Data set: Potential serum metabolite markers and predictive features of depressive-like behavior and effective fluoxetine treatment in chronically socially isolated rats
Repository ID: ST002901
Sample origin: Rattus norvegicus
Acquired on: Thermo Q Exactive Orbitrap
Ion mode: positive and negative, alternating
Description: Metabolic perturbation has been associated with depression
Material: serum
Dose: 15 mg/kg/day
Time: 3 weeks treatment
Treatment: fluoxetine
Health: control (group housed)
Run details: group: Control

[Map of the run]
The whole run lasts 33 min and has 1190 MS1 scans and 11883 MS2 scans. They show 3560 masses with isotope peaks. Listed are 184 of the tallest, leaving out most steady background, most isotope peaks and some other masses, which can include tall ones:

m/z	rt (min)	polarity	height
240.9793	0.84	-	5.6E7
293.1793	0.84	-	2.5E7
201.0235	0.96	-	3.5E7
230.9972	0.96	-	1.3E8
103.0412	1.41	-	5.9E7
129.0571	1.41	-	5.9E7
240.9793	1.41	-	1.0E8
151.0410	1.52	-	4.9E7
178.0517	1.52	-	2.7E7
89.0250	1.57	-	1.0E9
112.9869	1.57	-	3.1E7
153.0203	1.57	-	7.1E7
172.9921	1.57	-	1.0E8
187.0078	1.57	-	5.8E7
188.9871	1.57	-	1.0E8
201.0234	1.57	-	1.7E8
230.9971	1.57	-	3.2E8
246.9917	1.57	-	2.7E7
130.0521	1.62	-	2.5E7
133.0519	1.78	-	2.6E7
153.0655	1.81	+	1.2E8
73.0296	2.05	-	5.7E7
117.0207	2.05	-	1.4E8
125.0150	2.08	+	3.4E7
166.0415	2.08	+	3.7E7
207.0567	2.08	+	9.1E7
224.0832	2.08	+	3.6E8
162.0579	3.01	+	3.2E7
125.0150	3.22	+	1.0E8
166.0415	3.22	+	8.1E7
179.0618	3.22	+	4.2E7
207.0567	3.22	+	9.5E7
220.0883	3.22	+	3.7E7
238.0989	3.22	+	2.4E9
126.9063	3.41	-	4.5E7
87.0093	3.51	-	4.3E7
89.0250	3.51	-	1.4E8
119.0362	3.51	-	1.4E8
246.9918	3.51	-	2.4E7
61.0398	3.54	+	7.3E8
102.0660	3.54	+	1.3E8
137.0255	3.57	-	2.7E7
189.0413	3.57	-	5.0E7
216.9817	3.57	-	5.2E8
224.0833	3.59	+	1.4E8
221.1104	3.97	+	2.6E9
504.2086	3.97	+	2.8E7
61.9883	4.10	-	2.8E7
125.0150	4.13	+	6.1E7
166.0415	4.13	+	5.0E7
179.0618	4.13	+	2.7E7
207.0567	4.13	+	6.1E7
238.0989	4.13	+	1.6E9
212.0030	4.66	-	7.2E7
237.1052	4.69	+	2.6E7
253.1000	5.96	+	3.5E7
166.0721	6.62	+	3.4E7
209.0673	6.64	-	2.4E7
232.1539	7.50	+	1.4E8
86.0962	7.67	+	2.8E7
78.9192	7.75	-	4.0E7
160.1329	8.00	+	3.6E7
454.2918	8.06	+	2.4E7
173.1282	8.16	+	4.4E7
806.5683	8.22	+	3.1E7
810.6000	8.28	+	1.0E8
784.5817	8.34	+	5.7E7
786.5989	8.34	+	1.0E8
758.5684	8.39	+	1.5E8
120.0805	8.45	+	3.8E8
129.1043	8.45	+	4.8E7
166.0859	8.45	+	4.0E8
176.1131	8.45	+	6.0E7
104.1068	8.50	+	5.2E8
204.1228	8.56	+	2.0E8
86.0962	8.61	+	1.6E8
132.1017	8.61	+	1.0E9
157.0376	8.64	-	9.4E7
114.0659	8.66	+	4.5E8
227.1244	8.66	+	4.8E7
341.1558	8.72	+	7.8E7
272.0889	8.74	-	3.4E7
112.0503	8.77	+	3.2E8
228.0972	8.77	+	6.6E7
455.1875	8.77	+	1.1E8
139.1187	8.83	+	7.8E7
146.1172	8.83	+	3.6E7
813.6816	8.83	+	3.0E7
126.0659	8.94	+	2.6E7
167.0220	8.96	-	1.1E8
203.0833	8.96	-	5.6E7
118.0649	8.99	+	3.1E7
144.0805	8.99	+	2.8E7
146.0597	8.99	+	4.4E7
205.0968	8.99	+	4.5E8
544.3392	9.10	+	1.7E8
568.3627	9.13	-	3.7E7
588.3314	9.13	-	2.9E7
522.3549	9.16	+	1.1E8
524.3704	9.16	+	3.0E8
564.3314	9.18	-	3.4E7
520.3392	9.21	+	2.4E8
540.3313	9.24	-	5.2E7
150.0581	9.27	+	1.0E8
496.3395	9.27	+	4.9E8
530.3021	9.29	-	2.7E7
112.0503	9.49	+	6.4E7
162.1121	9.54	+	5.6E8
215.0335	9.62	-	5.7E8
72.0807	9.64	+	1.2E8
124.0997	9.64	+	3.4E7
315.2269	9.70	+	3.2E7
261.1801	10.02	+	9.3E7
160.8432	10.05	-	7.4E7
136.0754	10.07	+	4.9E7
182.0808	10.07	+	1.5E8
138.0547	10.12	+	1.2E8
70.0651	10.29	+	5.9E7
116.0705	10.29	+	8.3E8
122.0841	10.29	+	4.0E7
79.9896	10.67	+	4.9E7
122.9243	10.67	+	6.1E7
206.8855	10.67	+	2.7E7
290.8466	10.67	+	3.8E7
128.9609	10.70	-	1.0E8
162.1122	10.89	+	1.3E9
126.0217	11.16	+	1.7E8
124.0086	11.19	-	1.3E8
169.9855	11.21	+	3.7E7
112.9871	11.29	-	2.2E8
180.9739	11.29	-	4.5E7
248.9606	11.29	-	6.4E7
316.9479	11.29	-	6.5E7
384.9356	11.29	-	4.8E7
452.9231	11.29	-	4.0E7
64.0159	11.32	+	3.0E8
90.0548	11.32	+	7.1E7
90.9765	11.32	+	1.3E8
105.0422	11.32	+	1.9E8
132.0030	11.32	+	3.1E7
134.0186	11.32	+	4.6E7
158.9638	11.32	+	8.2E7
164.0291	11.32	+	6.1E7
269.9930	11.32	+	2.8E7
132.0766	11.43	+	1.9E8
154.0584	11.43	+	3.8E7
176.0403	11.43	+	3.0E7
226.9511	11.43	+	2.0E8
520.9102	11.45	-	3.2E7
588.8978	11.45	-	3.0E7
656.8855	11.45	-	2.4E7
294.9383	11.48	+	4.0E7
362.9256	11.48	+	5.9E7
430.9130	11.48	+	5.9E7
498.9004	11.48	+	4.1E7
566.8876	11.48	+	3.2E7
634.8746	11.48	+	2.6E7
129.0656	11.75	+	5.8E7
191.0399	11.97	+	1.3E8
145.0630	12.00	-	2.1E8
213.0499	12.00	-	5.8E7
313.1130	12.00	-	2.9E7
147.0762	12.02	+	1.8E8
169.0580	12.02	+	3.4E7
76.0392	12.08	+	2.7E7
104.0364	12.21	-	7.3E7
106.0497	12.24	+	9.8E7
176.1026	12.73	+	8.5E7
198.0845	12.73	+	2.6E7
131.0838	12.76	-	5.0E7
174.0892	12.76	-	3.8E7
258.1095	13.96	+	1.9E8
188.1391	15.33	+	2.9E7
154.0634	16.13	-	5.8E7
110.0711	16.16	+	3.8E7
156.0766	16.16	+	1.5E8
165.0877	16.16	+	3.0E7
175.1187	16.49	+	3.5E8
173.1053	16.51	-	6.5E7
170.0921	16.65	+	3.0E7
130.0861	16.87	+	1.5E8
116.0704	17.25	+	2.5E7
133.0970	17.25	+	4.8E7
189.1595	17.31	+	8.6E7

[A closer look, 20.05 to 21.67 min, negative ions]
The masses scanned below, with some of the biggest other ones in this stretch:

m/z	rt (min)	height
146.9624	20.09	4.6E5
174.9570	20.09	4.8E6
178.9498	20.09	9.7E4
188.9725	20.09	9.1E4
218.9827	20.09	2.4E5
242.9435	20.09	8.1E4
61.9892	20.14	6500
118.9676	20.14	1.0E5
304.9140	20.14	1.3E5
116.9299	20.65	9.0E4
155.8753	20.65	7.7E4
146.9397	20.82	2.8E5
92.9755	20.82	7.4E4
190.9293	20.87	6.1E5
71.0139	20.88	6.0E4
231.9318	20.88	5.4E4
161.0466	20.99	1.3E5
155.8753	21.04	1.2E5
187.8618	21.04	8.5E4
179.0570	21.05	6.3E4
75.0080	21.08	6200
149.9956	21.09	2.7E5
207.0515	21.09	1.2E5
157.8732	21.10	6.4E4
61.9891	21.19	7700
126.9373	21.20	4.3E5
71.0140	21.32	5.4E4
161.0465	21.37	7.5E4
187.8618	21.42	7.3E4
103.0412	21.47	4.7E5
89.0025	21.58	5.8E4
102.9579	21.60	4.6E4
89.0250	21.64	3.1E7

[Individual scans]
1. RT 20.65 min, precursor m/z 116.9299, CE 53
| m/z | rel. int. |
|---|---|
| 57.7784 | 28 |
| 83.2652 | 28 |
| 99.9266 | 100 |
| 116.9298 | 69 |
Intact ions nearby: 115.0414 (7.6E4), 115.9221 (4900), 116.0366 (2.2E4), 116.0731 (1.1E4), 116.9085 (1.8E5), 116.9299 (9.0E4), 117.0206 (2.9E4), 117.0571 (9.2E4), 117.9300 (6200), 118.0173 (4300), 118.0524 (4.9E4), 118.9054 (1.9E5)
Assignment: Likely inorganic or metal-containing ion. This scan alone may not settle the call. The spectrum may be mixed.

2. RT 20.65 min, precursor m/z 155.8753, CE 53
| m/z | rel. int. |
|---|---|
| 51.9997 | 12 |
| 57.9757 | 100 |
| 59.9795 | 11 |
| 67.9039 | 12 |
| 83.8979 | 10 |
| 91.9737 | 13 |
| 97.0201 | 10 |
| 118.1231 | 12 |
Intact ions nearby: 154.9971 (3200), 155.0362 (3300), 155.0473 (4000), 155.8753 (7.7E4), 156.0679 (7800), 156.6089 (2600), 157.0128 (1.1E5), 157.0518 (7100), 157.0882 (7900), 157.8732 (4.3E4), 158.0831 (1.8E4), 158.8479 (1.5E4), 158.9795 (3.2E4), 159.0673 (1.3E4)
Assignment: Likely inorganic or metal-containing ion.

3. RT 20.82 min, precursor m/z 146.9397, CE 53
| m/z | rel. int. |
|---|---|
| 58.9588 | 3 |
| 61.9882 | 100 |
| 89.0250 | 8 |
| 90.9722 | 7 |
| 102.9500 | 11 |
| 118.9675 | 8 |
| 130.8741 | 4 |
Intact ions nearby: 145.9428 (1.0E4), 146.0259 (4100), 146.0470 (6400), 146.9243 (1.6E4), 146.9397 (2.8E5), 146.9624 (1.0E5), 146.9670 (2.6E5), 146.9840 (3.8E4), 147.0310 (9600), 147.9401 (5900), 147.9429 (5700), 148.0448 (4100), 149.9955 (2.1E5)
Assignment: Not annotated. The spectrum may be mixed.

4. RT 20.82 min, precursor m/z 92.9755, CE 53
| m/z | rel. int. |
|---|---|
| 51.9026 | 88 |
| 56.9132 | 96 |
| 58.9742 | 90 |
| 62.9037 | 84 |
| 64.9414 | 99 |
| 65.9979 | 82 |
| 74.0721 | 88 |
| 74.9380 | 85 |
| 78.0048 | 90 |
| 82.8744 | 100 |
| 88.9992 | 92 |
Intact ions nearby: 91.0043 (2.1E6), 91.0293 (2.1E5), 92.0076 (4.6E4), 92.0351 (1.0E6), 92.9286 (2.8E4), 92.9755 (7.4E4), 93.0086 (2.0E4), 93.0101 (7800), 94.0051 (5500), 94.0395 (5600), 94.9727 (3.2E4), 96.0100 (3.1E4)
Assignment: Likely inorganic or metal-containing ion.

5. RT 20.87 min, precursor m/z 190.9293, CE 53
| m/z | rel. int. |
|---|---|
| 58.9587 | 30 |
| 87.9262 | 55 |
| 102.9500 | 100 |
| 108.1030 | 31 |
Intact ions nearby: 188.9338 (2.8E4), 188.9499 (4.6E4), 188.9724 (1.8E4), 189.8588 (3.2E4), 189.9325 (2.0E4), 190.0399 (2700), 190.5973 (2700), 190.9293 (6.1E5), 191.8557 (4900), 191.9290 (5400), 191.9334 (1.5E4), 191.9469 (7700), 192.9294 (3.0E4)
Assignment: Likely inorganic or metal-containing ion.

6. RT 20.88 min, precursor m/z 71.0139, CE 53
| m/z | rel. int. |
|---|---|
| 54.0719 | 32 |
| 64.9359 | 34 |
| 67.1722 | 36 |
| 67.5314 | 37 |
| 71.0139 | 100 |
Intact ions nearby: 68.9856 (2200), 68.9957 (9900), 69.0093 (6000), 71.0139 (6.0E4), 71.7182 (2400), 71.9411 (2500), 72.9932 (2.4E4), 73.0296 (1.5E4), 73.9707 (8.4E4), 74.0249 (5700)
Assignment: Best ion formula, uncertain: C3H3O2-. Another ion of the same compound would help confirm this.

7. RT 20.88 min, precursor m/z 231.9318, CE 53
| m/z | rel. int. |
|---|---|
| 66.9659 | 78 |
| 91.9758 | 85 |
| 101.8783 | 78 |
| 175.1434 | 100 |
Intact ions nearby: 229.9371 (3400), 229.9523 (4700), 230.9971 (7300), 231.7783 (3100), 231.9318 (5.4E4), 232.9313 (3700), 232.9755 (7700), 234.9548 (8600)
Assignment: Likely inorganic or metal-containing ion.

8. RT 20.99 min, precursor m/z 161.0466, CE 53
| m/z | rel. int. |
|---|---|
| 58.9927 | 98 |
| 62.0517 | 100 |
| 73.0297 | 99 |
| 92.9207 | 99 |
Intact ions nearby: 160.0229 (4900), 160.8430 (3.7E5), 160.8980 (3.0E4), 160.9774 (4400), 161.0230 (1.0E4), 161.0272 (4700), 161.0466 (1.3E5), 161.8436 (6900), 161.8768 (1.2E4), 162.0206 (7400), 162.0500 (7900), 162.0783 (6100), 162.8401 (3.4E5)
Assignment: Best ion formula, uncertain: C7H5N4O-. This scan alone may not settle the call. The spectrum may be mixed.

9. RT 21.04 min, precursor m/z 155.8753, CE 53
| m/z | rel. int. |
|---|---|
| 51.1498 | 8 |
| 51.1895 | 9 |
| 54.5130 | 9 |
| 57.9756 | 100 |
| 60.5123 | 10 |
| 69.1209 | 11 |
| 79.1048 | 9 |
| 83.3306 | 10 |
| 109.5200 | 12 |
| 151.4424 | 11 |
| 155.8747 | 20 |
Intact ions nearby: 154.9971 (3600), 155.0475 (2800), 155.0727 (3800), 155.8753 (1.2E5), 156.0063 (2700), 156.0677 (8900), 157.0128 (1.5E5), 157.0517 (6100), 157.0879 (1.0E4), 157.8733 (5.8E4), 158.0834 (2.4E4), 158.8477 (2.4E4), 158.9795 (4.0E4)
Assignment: Likely inorganic or metal-containing ion. This scan alone may not settle the call.

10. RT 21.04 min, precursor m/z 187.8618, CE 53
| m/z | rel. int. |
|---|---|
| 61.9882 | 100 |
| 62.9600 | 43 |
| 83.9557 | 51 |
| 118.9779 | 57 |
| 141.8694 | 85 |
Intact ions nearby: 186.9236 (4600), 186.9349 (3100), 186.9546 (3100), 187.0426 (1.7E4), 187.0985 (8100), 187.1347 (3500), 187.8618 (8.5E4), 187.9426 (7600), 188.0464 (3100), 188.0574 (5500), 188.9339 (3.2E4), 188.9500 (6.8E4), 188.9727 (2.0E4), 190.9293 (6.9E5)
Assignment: Likely inorganic or metal-containing ion.

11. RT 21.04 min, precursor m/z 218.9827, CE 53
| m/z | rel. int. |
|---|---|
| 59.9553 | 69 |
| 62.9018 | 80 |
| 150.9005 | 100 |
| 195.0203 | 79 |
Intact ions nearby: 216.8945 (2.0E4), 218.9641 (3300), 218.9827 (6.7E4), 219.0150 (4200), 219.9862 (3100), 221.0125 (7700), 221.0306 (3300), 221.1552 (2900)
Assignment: Likely inorganic or metal-containing ion.

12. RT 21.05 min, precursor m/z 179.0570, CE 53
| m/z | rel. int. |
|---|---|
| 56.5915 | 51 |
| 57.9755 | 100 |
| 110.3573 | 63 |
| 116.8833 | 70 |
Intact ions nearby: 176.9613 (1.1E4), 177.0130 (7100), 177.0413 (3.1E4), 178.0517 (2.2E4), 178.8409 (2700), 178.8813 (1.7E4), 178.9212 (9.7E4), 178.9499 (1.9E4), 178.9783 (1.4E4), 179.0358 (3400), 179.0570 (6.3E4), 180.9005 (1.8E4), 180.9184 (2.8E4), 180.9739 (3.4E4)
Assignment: Best ion formula, uncertain: C7H7N4O2-. Another ion of the same compound would help confirm this. Some main peaks are unassigned, so the spectrum may be mixed. The spectrum may be mixed.

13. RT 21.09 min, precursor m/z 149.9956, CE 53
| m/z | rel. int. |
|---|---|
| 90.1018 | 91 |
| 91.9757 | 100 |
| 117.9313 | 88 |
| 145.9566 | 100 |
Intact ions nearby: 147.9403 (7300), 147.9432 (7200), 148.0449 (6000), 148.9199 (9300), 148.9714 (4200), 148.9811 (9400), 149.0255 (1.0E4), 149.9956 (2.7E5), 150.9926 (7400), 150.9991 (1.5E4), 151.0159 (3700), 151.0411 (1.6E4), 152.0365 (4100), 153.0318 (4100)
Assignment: Likely inorganic or metal-containing ion.

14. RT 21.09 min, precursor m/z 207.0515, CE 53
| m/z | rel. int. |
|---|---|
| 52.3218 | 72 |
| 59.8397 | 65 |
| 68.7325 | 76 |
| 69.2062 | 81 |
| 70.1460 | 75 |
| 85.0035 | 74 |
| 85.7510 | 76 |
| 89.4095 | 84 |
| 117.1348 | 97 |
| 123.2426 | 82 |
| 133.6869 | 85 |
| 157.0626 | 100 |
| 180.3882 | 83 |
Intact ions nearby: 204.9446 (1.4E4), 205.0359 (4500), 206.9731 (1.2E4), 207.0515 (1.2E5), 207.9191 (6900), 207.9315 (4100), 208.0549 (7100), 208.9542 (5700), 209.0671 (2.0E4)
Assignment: Best ion formula, uncertain: C8H7N4O3-. Another ion of the same compound would help confirm this. Some main peaks are unassigned, so the spectrum may be mixed.

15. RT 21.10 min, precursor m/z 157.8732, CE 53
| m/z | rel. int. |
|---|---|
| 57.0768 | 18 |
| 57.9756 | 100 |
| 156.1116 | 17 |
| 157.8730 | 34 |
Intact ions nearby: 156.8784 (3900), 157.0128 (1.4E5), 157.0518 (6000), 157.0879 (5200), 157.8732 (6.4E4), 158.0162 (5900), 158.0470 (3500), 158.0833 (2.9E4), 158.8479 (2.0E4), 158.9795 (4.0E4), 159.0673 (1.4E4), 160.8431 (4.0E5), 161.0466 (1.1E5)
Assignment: Likely inorganic or metal-containing ion. This scan alone may not settle the call.

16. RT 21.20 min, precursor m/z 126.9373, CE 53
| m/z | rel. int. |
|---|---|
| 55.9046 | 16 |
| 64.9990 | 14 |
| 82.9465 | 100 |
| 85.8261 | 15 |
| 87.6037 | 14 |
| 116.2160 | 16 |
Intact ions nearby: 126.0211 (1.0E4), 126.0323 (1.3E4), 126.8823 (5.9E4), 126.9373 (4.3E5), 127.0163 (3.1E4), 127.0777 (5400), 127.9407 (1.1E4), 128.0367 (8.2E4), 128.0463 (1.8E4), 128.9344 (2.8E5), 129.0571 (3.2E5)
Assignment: Likely inorganic or metal-containing ion. This scan alone may not settle the call.

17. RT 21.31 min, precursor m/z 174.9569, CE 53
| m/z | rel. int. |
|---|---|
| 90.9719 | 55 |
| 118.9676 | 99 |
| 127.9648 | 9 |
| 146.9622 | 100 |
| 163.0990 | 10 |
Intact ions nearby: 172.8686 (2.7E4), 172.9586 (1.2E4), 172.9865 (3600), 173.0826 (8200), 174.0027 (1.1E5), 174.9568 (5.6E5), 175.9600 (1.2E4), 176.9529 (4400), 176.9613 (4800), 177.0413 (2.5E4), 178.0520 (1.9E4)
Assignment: Neutral losses: CO to 146.9622.

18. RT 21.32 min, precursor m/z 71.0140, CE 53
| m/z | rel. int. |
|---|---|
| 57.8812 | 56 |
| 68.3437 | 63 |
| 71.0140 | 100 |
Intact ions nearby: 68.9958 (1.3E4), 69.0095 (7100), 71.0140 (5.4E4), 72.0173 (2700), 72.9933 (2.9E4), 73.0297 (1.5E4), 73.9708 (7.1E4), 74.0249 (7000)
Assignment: Best ion formula, uncertain: C3H3O2-. Another ion of the same compound would help confirm this. Some main peaks are unassigned, so the spectrum may be mixed.

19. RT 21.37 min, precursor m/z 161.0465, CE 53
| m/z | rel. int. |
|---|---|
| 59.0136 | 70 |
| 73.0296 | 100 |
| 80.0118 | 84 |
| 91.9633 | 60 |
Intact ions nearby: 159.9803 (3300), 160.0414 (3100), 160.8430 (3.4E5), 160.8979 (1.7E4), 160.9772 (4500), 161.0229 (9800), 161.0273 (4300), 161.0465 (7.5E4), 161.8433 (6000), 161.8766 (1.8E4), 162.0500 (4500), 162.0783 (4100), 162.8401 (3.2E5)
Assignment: Best ion formula, uncertain: C7H5N4O-. The spectrum may be mixed.

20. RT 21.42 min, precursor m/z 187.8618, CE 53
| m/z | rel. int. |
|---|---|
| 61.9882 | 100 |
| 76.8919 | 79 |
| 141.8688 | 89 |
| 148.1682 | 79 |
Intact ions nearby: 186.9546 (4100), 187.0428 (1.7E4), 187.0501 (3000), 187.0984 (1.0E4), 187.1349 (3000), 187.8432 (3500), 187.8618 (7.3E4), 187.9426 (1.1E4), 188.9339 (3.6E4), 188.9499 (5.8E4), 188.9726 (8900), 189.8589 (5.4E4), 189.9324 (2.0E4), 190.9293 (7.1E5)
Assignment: Likely inorganic or metal-containing ion.

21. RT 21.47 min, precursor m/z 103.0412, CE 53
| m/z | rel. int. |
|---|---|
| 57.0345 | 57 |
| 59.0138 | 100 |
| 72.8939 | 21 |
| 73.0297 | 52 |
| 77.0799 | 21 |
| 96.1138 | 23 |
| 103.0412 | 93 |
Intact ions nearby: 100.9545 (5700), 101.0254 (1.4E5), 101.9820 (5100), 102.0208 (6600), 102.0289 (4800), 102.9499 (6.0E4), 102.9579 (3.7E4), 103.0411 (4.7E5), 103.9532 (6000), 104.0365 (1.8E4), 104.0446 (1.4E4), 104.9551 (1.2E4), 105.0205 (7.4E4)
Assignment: Unknown.

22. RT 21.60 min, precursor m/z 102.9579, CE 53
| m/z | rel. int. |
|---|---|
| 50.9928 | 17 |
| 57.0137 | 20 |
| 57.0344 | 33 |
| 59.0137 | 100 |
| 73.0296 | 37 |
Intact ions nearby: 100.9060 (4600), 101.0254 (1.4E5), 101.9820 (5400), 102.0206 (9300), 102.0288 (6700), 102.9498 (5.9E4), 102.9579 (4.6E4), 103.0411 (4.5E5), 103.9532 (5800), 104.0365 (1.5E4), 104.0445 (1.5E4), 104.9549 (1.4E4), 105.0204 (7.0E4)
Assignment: No confident match or formula. The spectrum may be mixed.

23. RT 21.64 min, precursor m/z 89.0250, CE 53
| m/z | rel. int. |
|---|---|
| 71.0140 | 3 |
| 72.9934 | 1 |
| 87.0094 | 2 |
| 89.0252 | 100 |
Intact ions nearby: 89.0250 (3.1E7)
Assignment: C3H5O3-; most likely C3H6O3 as [M-H]-. No structure assigned.
Peaks: 89.0252 = C3H5O3- precursor; 72.9934 = C2HO3-; 71.0140 = C3H3O2-
Possible structures for C3H6O3 [M-H]- (probability): Lactic acid, CC(O)C(=O)O (0.17); 1,1-dihydroxypropan-2-one, CC(=O)C(O)O (0.08); Dihydroxyacetone, O=C(CO)CO (0.06); prop-2-ene-1,1,2-triol, C=C(O)C(O)O (0.05); 3,3-dihydroxypropanal, O=CCC(O)O (0.04); not listed (0.60)

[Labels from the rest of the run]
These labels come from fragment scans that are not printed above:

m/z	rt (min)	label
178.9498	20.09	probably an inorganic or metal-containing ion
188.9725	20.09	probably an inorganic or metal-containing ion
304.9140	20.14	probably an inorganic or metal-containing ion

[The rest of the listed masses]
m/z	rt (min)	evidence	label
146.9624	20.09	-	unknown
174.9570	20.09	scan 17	unknown
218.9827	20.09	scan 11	probably an inorganic or metal-containing ion
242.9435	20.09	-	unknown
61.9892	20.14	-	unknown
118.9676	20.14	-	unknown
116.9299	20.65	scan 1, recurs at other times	probably an inorganic or metal-containing ion (perhaps background, or a peak's tail)
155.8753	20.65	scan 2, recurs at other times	probably an inorganic or metal-containing ion (perhaps background, or a peak's tail)
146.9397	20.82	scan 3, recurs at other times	unknown (perhaps background, or a peak's tail)
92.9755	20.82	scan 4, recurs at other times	probably an inorganic or metal-containing ion (perhaps background, or a peak's tail)
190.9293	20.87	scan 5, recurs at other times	probably an inorganic or metal-containing ion (perhaps background, or a peak's tail)
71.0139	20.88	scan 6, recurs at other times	tentatively C3H3O2- (perhaps background, or a peak's tail)
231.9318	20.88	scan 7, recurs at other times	probably an inorganic or metal-containing ion (perhaps background, or a peak's tail)
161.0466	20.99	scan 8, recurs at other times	tentatively C7H5N4O- (the spectrum may be mixed) (perhaps background, or a peak's tail)
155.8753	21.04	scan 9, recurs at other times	probably an inorganic or metal-containing ion (perhaps background, or a peak's tail)
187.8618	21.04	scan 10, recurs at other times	probably an inorganic or metal-containing ion (perhaps background, or a peak's tail)
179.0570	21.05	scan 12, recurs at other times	tentatively C7H7N4O2- (the spectrum may be mixed) (perhaps background, or a peak's tail)
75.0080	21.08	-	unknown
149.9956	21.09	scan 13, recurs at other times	probably an inorganic or metal-containing ion (perhaps background, or a peak's tail)
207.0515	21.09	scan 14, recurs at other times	tentatively C8H7N4O3- (the spectrum may be mixed) (perhaps background, or a peak's tail)
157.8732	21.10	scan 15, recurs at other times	probably an inorganic or metal-containing ion (perhaps background, or a peak's tail)
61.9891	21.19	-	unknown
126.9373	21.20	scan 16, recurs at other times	probably an inorganic or metal-containing ion (perhaps background, or a peak's tail)
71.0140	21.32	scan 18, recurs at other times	tentatively C3H3O2- (the spectrum may be mixed) (perhaps background, or a peak's tail)
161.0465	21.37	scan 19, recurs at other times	tentatively C7H5N4O- (the spectrum may be mixed) (perhaps background, or a peak's tail)
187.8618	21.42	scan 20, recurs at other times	probably an inorganic or metal-containing ion (perhaps background, or a peak's tail)
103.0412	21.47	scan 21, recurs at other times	unknown (perhaps background, or a peak's tail)
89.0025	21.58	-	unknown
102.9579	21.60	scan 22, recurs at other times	unknown (perhaps background, or a peak's tail)
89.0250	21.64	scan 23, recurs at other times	probably C3H6O3 [M-H]- (perhaps background, or a peak's tail)